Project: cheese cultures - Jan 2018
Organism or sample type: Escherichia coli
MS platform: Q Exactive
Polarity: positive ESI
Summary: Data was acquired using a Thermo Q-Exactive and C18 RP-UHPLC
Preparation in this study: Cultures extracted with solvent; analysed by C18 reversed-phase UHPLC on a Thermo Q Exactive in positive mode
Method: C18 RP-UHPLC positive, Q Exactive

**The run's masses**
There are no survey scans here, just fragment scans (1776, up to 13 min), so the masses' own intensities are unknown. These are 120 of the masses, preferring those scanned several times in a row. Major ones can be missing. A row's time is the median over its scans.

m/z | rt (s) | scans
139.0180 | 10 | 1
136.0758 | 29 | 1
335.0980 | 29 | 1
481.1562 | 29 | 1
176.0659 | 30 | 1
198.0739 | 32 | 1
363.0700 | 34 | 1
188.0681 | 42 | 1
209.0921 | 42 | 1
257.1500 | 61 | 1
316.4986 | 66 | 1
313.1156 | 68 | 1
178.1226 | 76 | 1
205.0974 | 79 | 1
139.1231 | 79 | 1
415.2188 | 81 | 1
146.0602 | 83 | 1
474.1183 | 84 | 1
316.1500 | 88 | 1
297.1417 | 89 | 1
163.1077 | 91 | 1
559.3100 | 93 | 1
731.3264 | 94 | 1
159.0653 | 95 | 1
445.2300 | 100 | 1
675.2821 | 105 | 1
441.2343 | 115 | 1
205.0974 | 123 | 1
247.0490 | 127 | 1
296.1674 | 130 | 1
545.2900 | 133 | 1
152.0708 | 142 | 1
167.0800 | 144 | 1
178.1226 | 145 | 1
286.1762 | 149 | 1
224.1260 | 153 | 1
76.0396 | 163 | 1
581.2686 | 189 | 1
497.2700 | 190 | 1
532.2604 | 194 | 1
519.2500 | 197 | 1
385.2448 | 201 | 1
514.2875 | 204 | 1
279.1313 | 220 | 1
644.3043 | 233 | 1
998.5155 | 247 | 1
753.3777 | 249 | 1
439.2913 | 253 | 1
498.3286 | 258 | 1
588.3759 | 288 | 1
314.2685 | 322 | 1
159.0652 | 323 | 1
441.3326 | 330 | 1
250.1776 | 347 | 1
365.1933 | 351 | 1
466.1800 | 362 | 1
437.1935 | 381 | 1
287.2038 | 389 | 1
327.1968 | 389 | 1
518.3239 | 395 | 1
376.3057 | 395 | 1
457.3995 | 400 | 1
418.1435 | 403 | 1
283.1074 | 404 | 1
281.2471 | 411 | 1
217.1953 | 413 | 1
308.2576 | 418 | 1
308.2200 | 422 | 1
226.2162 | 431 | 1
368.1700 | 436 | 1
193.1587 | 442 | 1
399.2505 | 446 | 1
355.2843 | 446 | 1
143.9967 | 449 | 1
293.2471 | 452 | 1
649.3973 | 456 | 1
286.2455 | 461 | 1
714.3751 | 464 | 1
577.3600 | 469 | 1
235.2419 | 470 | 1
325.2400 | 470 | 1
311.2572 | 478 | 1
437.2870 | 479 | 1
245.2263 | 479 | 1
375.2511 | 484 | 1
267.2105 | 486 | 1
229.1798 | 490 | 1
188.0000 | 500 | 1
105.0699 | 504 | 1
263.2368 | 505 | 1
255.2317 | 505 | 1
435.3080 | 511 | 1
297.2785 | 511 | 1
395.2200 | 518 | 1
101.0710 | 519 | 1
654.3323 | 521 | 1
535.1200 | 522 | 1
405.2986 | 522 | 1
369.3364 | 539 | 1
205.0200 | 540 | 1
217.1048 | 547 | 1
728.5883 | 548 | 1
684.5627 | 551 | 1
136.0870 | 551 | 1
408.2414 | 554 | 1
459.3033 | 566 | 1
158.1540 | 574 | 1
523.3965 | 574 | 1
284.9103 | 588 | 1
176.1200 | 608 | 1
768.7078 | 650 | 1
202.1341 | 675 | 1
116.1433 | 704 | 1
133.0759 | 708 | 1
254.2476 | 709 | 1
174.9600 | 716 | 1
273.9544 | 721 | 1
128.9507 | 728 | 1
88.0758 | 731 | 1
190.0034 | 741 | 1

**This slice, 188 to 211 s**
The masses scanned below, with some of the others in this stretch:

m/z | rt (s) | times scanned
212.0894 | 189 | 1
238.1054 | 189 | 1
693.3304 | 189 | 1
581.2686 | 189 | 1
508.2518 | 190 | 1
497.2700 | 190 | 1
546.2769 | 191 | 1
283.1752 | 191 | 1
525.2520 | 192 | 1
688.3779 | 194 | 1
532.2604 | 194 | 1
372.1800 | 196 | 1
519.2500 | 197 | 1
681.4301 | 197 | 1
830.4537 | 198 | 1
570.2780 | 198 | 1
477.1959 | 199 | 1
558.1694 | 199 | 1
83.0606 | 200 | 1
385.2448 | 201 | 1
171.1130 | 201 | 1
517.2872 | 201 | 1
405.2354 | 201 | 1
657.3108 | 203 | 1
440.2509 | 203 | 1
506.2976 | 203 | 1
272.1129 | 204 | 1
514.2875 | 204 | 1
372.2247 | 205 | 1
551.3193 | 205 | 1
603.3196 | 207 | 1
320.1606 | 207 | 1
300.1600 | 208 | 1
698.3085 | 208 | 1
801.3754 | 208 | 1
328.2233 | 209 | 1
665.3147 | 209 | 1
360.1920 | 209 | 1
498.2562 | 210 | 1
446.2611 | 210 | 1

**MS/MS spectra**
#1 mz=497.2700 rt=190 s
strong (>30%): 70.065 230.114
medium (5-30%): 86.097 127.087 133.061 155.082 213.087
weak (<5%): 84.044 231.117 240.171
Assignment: [M+H]+ of C22H36N6O7; a weak lead is CCC(C)C(NC(=O)C1CCCN1C(=O)CN)C(=O)N1CCCC1C(=O)NC(CC(N)=O)C(=O)O or something close to it. (p = 0.52).
Candidates for C22H36N6O7 [M+H]+, with the chance of each:
- CCC(C)C(NC(=O)C1CCCN1C(=O)CN)C(=O)N1CCCC1C(=O)NC(CC(N)=O)C(=O)O (20%)
- CC(C)CC(NC(=O)C1CCCN1C(=O)CN)C(=O)N1CCCC1C(=O)NC(CC(N)=O)C(=O)O (in silico) (6%)
- not listed (74%)
Peak assignments:
- 230.114: C9H16N3O4+
- 213.087: C9H13N2O4+
- 155.082: C7H11N2O2+
- 133.061: C4H9N2O3+
- 127.087: C6H11N2O+
- 86.097: C5H12N+
- 84.044: C4H6NO+
- 70.065: C4H8N+

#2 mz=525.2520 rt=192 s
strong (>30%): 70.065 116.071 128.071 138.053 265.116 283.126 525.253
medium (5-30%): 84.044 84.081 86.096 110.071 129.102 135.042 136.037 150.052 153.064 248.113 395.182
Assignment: C22H38N4NaO9+; most likely C22H38N4O9 as [M+Na]+. No structure assigned. Another ion of the same compound would help confirm this. (p = 0.76).
Peak assignments:
- 525.253: C22H38N4NaO9+ (precursor)
- 395.182: C19H27N2O7+
- 265.116: C11H18N2NaO4+
- 248.113: C10H18NO6+
- 153.064: C5H10N2NaO2+
- 150.052: C6H9NNaO2+
- 138.053: C5H9NNaO2+
- 136.037: C5H7NNaO2+
- 135.042: C6H8NaO2+
- 129.102: C6H13N2O+
- 128.071: C6H10NO2+
- 116.071: C5H10NO2+
- 110.071: C5H8N3+
- 86.096: C5H12N+
- 84.081: C5H10N+
- 84.044: C4H6NO+
- 70.065: C4H8N+

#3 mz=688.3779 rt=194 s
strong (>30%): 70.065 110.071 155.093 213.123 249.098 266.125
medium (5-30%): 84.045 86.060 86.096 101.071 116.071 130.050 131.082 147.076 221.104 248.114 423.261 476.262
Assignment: C32H50N9O8+; most likely C32H49N9O8 as [M+H]+. No structure assigned. (p = 0.88). Likely class: Polypeptides.
Peak assignments:
- 476.262: C22H34N7O5+
- 248.114: C11H14N5O2+
- 221.104: C10H13N4O2+
- 213.123: C10H17N2O3+
- 155.093: C6H11N4O+
- 147.076: C5H11N2O3+
- 131.082: C5H11N2O2+
- 130.050: C5H8NO3+
- 116.071: C5H10NO2+
- 110.071: C5H8N3+
- 101.071: C4H9N2O+
- 86.096: C5H12N+
- 86.060: C4H8NO+
- 84.045: C4H6NO+
- 70.065: C4H8N+

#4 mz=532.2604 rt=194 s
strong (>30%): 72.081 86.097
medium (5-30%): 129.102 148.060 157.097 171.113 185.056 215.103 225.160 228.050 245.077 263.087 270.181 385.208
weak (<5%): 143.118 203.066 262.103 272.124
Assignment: C22H38N5O10+; most likely C22H37N5O10 as [M+H]+. No structure assigned. (p = 0.90).
Candidates for C22H37N5O10 [M+H]+, with the chance of each:
- CCC(C)C(N)C(=O)NCC(=O)NC(C(=O)NC(CC(=O)O)C(=O)NC(CCC(=O)O)C(=O)O)C(C)C (in silico) (12%)
- not listed (88%)
Peak assignments:
- 272.124: C11H18N3O5+
- 270.181: C13H24N3O3+
- 263.087: C9H15N2O7+
- 262.103: C9H16N3O6+
- 245.077: C9H13N2O6+
- 228.050: C9H10NO6+
- 225.160: C12H21N2O2+
- 215.103: C9H15N2O4+
- 203.066: C7H11N2O5+
- 185.056: C7H9N2O4+
- 171.113: C8H15N2O2+
- 157.097: C7H13N2O2+
- 148.060: C5H10NO4+
- 129.102: C6H13N2O+
- 86.097: C5H12N+
- 72.081: C4H10N+

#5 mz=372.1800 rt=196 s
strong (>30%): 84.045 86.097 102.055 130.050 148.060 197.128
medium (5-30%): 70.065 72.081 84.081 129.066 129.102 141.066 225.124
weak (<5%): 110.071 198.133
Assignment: Small ions: 141.066 C6H9N2O2+, 130.050 C5H8NO3+, 129.102 C6H13N2O+, 129.066 C5H9N2O2+, 102.055 C4H8NO2+, 86.097 C5H12N+, 84.081 C5H10N+, 84.045 C4H6NO+, 72.081 C4H10N+, 70.065 C4H8N+. Often a marker: 86.097 (leucine or isoleucine immonium), 84.045 (glutamate or glutamine fragment), 70.065 (proline immonium); isomers are possible. No formula scored well. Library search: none.

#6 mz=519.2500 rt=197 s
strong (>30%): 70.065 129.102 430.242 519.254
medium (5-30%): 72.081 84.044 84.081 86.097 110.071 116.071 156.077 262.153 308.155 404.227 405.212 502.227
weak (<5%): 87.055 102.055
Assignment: Small ions: 156.077 C6H10N3O2+, 129.102 C6H13N2O+, 116.071 C5H10NO2+, 110.071 C5H8N3+, 86.097 C5H12N+, 84.081 C5H10N+, 84.044 C4H6NO+, 72.081 C4H10N+, 70.065 C4H8N+. Often a marker: 110.071 (histidine immonium), 86.097 (leucine or isoleucine immonium), 84.081 (lysine or pipecolate immonium); isomers are possible. No formula scored well. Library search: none.

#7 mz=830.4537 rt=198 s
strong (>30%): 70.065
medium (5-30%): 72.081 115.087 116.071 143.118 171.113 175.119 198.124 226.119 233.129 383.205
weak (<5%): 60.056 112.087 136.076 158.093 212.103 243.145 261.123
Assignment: Small ions: 143.118 C7H15N2O+, 116.071 C5H10NO2+, 115.087 C5H11N2O+, 72.081 C4H10N+, 70.065 C4H8N+. Often a marker: 70.065 (proline immonium); isomers are possible. No formula scored well. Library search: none.

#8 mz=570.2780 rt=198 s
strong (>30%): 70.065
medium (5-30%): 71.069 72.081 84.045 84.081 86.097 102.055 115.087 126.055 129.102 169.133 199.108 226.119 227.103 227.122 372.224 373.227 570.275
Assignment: Small ions: 129.102 C6H13N2O+, 126.055 C6H8NO2+, 115.087 C5H11N2O+, 102.055 C4H8NO2+, 86.097 C5H12N+, 84.081 C5H10N+, 84.045 C4H6NO+, 72.081 C4H10N+, 70.065 C4H8N+. Often a marker: 86.097 (leucine or isoleucine immonium), 70.065 (proline immonium); isomers are possible. No formula scored well. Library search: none.

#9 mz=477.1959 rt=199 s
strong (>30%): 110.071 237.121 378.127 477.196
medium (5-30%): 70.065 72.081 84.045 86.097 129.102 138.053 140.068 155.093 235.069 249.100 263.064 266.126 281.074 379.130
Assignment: C20H30N4NaO8+; most likely C20H30N4O8 as [M+Na]+. No structure assigned. (p = 0.82).
Candidates for C20H30N4O8 [M+Na]+, with the chance of each:
- CC(C)C(NC(=O)C1CCCN1C(=O)C(CCC(=O)O)NC(=O)C1CCC(=O)N1)C(=O)O (in silico) (13%)
- not listed (87%)
Peak assignments:
- 477.196: C20H30N4NaO8+ (precursor)
- 378.127: C15H21N3NaO7+ loss of C5H9NO
- 281.074: C10H14N2NaO6+ loss of C10H16N2O2
- 266.126: C14H17N3NaO+
- 263.064: C10H12N2NaO5+
- 249.100: C14H14N2NaO+
- 237.121: C10H18N2NaO3+
- 235.069: C9H12N2NaO4+
- 155.093: C6H11N4O+
- 140.068: C5H11NNaO2+
- 138.053: C5H9NNaO2+
- 129.102: C6H13N2O+
- 110.071: C5H8N3+
- 86.097: C5H12N+
- 84.045: C4H6NO+
- 72.081: C4H10N+
- 70.065: C4H8N+

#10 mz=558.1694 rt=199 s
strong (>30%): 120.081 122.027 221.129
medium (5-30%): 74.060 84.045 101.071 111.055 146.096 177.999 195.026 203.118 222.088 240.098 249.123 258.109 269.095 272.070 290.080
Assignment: C22H32N5O8S2+; most likely C22H31N5O8S2 as [M+H]+. No structure assigned. (p = 0.78).
Candidates for C22H31N5O8S2 [M+H]+, with the chance of each:
- CC(O)C1NC(=O)C(CO)NC(=O)C(N)CSSCC(C(=O)O)NC(=O)C(Cc2ccccc2)NC1=O (in silico) (10%)
- not listed (90%)
Peak assignments:
- 249.123: C13H17N2O3+
- 240.098: C10H14N3O4+
- 222.088: C10H12N3O3+
- 221.129: C12H17N2O2+
- 203.118: C12H15N2O+
- 146.096: C10H12N+
- 122.027: C3H8NO2S+
- 120.081: C8H10N+
- 111.055: C5H7N2O+
- 101.071: C4H9N2O+
- 84.045: C4H6NO+
- 74.060: C3H8NO+

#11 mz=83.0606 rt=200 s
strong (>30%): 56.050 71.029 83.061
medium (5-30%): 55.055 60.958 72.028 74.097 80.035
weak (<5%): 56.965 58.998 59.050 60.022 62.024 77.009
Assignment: Ion formula probably C4H7N2+. A better scan would help confirm this.

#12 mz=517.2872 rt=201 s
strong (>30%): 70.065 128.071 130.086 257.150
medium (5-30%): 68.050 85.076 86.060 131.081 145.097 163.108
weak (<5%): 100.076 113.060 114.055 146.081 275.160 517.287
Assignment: Ion formula probably C23H41N4O9+. (p = 0.75).
Peak assignments:
- 517.287: C23H41N4O9+ (precursor)
- 275.160: C12H23N2O5+
- 257.150: C12H21N2O4+
- 163.108: C6H15N2O3+
- 145.097: C6H13N2O2+
- 131.081: C5H11N2O2+
- 130.086: C6H12NO2+
- 128.071: C6H10NO2+
- 114.055: C5H8NO2+
- 86.060: C4H8NO+
- 85.076: C4H9N2+
- 70.065: C4H8N+
- 68.050: C4H6N+

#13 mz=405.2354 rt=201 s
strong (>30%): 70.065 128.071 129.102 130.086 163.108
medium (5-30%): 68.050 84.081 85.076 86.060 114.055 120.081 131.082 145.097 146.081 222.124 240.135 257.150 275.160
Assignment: Small ions: 163.108 C6H15N2O3+, 146.081 C6H12NO3+, 145.097 C6H13N2O2+, 131.082 C5H11N2O2+, 130.086 C6H12NO2+, 129.102 C6H13N2O+, 128.071 C6H10NO2+, 120.081 C8H10N+, 114.055 C5H8NO2+, 86.060 C4H8NO+, 85.076 C4H9N2+, 84.081 C5H10N+, 70.065 C4H8N+, 68.050 C4H6N+. Often a marker: 84.081 (lysine or pipecolate immonium), 70.065 (proline immonium); isomers are possible. No formula scored well. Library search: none.

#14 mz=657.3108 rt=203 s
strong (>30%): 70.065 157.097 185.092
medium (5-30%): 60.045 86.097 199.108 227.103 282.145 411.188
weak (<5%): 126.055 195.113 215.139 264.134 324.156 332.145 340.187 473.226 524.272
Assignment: Small ions: 157.097 C7H13N2O2+, 86.097 C5H12N+, 70.065 C4H8N+, 60.045 C2H6NO+. Often a marker: 70.065 (proline immonium); isomers are possible. No formula scored well. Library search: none.

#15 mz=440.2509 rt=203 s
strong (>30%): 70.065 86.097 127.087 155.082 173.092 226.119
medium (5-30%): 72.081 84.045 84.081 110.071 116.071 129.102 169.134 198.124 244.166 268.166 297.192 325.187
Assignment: Small ions: 173.092 C7H13N2O3+, 169.134 C9H17N2O+, 155.082 C7H11N2O2+, 129.102 C6H13N2O+, 127.087 C6H11N2O+, 116.071 C5H10NO2+, 110.071 C5H8N3+, 86.097 C5H12N+, 84.081 C5H10N+, 84.045 C4H6NO+, 72.081 C4H10N+, 70.065 C4H8N+. Often a marker: 86.097 (leucine or isoleucine immonium), 70.065 (proline immonium); isomers are possible. Tentative formulas, best first: C20H34N5O6+ 0.12. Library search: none.

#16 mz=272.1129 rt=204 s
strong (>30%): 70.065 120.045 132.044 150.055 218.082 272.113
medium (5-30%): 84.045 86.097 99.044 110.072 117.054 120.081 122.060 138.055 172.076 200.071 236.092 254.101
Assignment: [M+H]+ of C12H17NO6; best candidate, uncertain: O=C(O)c1ccccc1NCC(O)C(O)C(O)CO. (p = 0.68). Likely class: Benzene and substituted derivatives.
Candidates for C12H17NO6 [M+H]+, with the chance of each:
- O=C(O)c1ccccc1NCC(O)C(O)C(O)CO (68%)
- not listed (32%)
Peak assignments:
- 272.113: C12H18NO6+ (precursor)
- 254.101: C12H16NO5+ loss of H2O
- 236.092: C12H14NO4+ loss of 2 H2O
- 218.082: C12H12NO3+ loss of 3 H2O
- 200.071: C12H10NO2+
- 172.076: C11H10NO+
- 150.055: C8H8NO2+ loss of C4H10O4
- 138.055: C7H8NO2+ loss of C5H10O4
- 132.044: C8H6NO+
- 122.060: C7H8NO+ loss of C5H10O5
- 120.081: C8H10N+ loss of C4H8O6
- 120.045: C7H6NO+ loss of C5H12O5
- 117.054: C5H9O3+ loss of C7H9NO3
- 99.044: C5H7O2+ loss of C7H11NO4
- 86.097: C5H12N+ loss of C7H6O6
- 84.045: C4H6NO+ loss of C8H12O5
- 70.065: C4H8N+

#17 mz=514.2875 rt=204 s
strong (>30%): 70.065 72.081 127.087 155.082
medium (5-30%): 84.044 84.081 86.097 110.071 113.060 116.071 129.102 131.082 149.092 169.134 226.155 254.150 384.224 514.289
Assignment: Ion formula probably C23H40N5O8+. (p = 0.57).
Peak assignments:
- 514.289: C23H40N5O8+ (precursor)
- 384.224: C17H30N5O5+ loss of C6H10O3
- 254.150: C12H20N3O3+
- 226.155: C11H20N3O2+
- 169.134: C9H17N2O+
- 155.082: C7H11N2O2+
- 149.092: C5H13N2O3+
- 131.082: C5H11N2O2+
- 129.102: C6H13N2O+
- 127.087: C6H11N2O+
- 116.071: C5H10NO2+
- 113.060: C6H9O2+
- 110.071: C5H8N3+
- 86.097: C5H12N+
- 84.081: C5H10N+
- 84.044: C4H6NO+
- 72.081: C4H10N+
- 70.065: C4H8N+

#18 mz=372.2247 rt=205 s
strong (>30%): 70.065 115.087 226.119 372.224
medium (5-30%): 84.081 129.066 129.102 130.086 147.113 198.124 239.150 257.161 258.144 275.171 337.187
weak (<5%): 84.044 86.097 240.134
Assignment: [M+H]+ of C16H29N5O5; a weak lead is prolylglutaminyllysine, NCCCCC(NC(=O)C(CCC(N)=O)NC(=O)C1CCCN1)C(=O)O or something close to it. (p = 0.52).
Peak assignments:
- 372.224: C16H30N5O5+ (precursor)
- 337.187: C16H25N4O4+ loss of H2O + NH3
- 275.171: C11H23N4O4+ loss of C5H7NO
- 258.144: C11H20N3O4+ loss of C5H10N2O
- 257.161: C11H21N4O3+ loss of C5H9NO2
- 240.134: C11H18N3O3+ loss of C5H12N2O2
- 239.150: C11H19N4O2+ loss of C5H11NO3
- 226.119: C10H16N3O3+ loss of C6H14N2O2
- 198.124: C9H16N3O2+ loss of C7H14N2O3
- 147.113: C6H15N2O2+
- 130.086: C6H12NO2+
- 129.102: C6H13N2O+
- 129.066: C5H9N2O2+
- 115.087: C5H11N2O+
- 86.097: C5H12N+
- 84.081: C5H10N+
- 84.044: C4H6NO+
- 70.065: C4H8N+

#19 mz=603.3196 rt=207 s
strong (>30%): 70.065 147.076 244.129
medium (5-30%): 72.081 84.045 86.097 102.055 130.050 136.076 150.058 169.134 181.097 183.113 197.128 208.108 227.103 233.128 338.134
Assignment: Small ions: 169.134 C9H17N2O+, 147.076 C5H11N2O3+, 136.076 C8H10NO+, 130.050 C5H8NO3+, 102.055 C4H8NO2+, 86.097 C5H12N+, 84.045 C4H6NO+, 72.081 C4H10N+, 70.065 C4H8N+. Often a marker: 136.076 (tyrosine immonium), 86.097 (leucine or isoleucine immonium), 70.065 (proline immonium); isomers are possible. Tentative formulas, best first: C22H47N6O13+ 0.17. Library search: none.

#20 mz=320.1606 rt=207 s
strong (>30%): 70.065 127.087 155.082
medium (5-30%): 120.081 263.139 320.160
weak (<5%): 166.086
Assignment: [M+H]+ of C16H21N3O4; a weak lead is Gly-Phe-Pro, NCC(=O)NC(Cc1ccccc1)C(=O)N1CCCC1C(=O)O or something close to it. (p = 0.51).
Candidates for C16H21N3O4 [M+H]+, with the chance of each:
- Gly-Phe-Pro, NCC(=O)NC(Cc1ccccc1)C(=O)N1CCCC1C(=O)O (34%)
- Gly-Pro-Phe, NCC(=O)N1CCCC1C(=O)NC(Cc1ccccc1)C(=O)O (15%)
- not listed (51%)
Peak assignments:
- 320.160: C16H22N3O4+ (precursor)
- 263.139: C14H19N2O3+ loss of C2H3NO
- 155.082: C7H11N2O2+ loss of C9H11NO2
- 127.087: C6H11N2O+ loss of C10H11NO3
- 120.081: C8H10N+
- 70.065: C4H8N+

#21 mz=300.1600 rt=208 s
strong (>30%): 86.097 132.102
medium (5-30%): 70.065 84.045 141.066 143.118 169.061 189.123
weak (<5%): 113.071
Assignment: Tentative formulas, best first: C18H22NO3+ 0.54. The first would be C18H21NO3 as [M+H]+. If C18H22NO3+: fragments: 132.102 C6H14NO2+, 86.097 C5H12N+, 84.045 C4H6NO+, 70.065 C4H8N+. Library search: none.

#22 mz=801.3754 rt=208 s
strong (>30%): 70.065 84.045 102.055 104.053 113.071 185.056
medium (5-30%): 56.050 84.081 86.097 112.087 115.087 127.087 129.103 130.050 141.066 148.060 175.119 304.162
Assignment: Small ions: 141.066 C6H9N2O2+, 130.050 C5H8NO3+, 129.103 C6H13N2O+, 127.087 C6H11N2O+, 115.087 C5H11N2O+, 113.071 C5H9N2O+, 112.087 C5H10N3+, 102.055 C4H8NO2+, 86.097 C5H12N+, 84.081 C5H10N+, 84.045 C4H6NO+, 70.065 C4H8N+, 56.050 C3H6N+. Often a marker: 86.097 (leucine or isoleucine immonium), 84.081 (lysine or pipecolate immonium), 84.045 (glutamate or glutamine fragment); isomers are possible. No formula scored well. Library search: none.

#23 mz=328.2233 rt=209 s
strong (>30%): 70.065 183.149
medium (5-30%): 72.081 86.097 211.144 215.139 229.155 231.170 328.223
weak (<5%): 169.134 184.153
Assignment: C16H30N3O4+; most likely C16H29N3O4 as [M+H]+. No structure assigned. (p = 0.97).
Candidates for C16H29N3O4 [M+H]+, with the chance of each:
- Ile-Pro-Val, CCC(C)C(N)C(=O)N1CCCC1C(=O)NC(C(=O)O)C(C)C (28%)
- Leu-Pro-Val, CC(C)CC(N)C(=O)N1CCCC1C(=O)NC(C(=O)O)C(C)C (10%)
- CCC(C)C(NC(=O)C1CCCN1C(=O)C(N)C(C)C)C(=O)O (3%)
- not listed (59%)
Peak assignments:
- 328.223: C16H30N3O4+ (precursor)
- 231.170: C11H23N2O3+ loss of C5H7NO
- 229.155: C11H21N2O3+ loss of C5H9NO
- 215.139: C10H19N2O3+ loss of C6H11NO
- 211.144: C11H19N2O2+ loss of C5H11NO2
- 183.149: C10H19N2O+ loss of C6H11NO3
- 86.097: C5H12N+
- 72.081: C4H10N+
- 70.065: C4H8N+

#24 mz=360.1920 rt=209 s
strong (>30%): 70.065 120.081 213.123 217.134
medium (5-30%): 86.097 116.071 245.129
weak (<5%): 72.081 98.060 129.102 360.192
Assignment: [M+H]+ of C19H25N3O4; probably Phe-Pro-Pro, NC(Cc1ccccc1)C(=O)N1CCCC1C(=O)N1CCCC1C(=O)O or a near isomer. (p = 0.74).
Peak assignments:
- 360.192: C19H26N3O4+ (precursor)
- 245.129: C14H17N2O2+ loss of C5H9NO2
- 217.134: C13H17N2O+ loss of C6H9NO3
- 213.123: C10H17N2O3+ loss of C9H9NO
- 120.081: C8H10N+
- 116.071: C5H10NO2+
- 86.097: C5H12N+
- 72.081: C4H10N+
- 70.065: C4H8N+

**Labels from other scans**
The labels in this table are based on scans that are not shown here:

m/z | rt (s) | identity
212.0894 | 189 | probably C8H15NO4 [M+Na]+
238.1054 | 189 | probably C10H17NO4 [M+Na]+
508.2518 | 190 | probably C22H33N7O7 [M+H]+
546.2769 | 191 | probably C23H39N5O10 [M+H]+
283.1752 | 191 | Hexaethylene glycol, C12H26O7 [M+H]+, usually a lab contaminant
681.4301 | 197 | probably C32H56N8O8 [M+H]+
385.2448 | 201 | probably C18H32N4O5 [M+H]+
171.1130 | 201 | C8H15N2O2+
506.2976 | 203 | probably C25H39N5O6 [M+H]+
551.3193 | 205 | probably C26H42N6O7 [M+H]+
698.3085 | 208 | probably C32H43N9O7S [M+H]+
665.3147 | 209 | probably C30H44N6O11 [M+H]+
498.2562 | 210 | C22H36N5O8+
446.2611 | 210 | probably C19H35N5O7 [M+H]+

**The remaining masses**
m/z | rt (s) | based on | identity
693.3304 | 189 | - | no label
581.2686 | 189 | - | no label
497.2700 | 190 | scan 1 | tentatively CCC(C)C(NC(=O)C1CCCN1C(=O)CN)C(=O)N1CCCC1C(=O)NC(CC(N)=O)C(=O)O or an isomer, C22H36N6O7 [M+H]+
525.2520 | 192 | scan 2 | probably C22H38N4O9 [M+Na]+
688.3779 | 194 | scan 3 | probably C32H49N9O8 [M+H]+
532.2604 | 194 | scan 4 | probably C22H37N5O10 [M+H]+
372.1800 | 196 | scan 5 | no label
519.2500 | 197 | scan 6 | no label
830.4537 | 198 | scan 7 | no label
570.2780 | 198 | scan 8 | no label
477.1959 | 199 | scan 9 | probably C20H30N4O8 [M+Na]+
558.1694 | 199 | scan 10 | probably C22H31N5O8S2 [M+H]+
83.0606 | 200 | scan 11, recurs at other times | tentatively C4H7N2+ (perhaps background, or a peak's tail)
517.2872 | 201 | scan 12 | tentatively C23H41N4O9+
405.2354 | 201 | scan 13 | no label
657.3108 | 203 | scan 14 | no label
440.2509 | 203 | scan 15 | no label
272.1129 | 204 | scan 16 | tentatively O=C(O)c1ccccc1NCC(O)C(O)C(O)CO, C12H17NO6 [M+H]+
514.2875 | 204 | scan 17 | tentatively C23H40N5O8+
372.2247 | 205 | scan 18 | tentatively prolylglutaminyllysine or an isomer, C16H29N5O5 [M+H]+
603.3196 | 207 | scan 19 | no label
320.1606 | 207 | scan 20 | tentatively Gly-Phe-Pro or an isomer, C16H21N3O4 [M+H]+
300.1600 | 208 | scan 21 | no label
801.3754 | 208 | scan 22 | no label
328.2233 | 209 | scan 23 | probably C16H29N3O4 [M+H]+
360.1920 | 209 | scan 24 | likely Phe-Pro-Pro or an isomer, C19H25N3O4 [M+H]+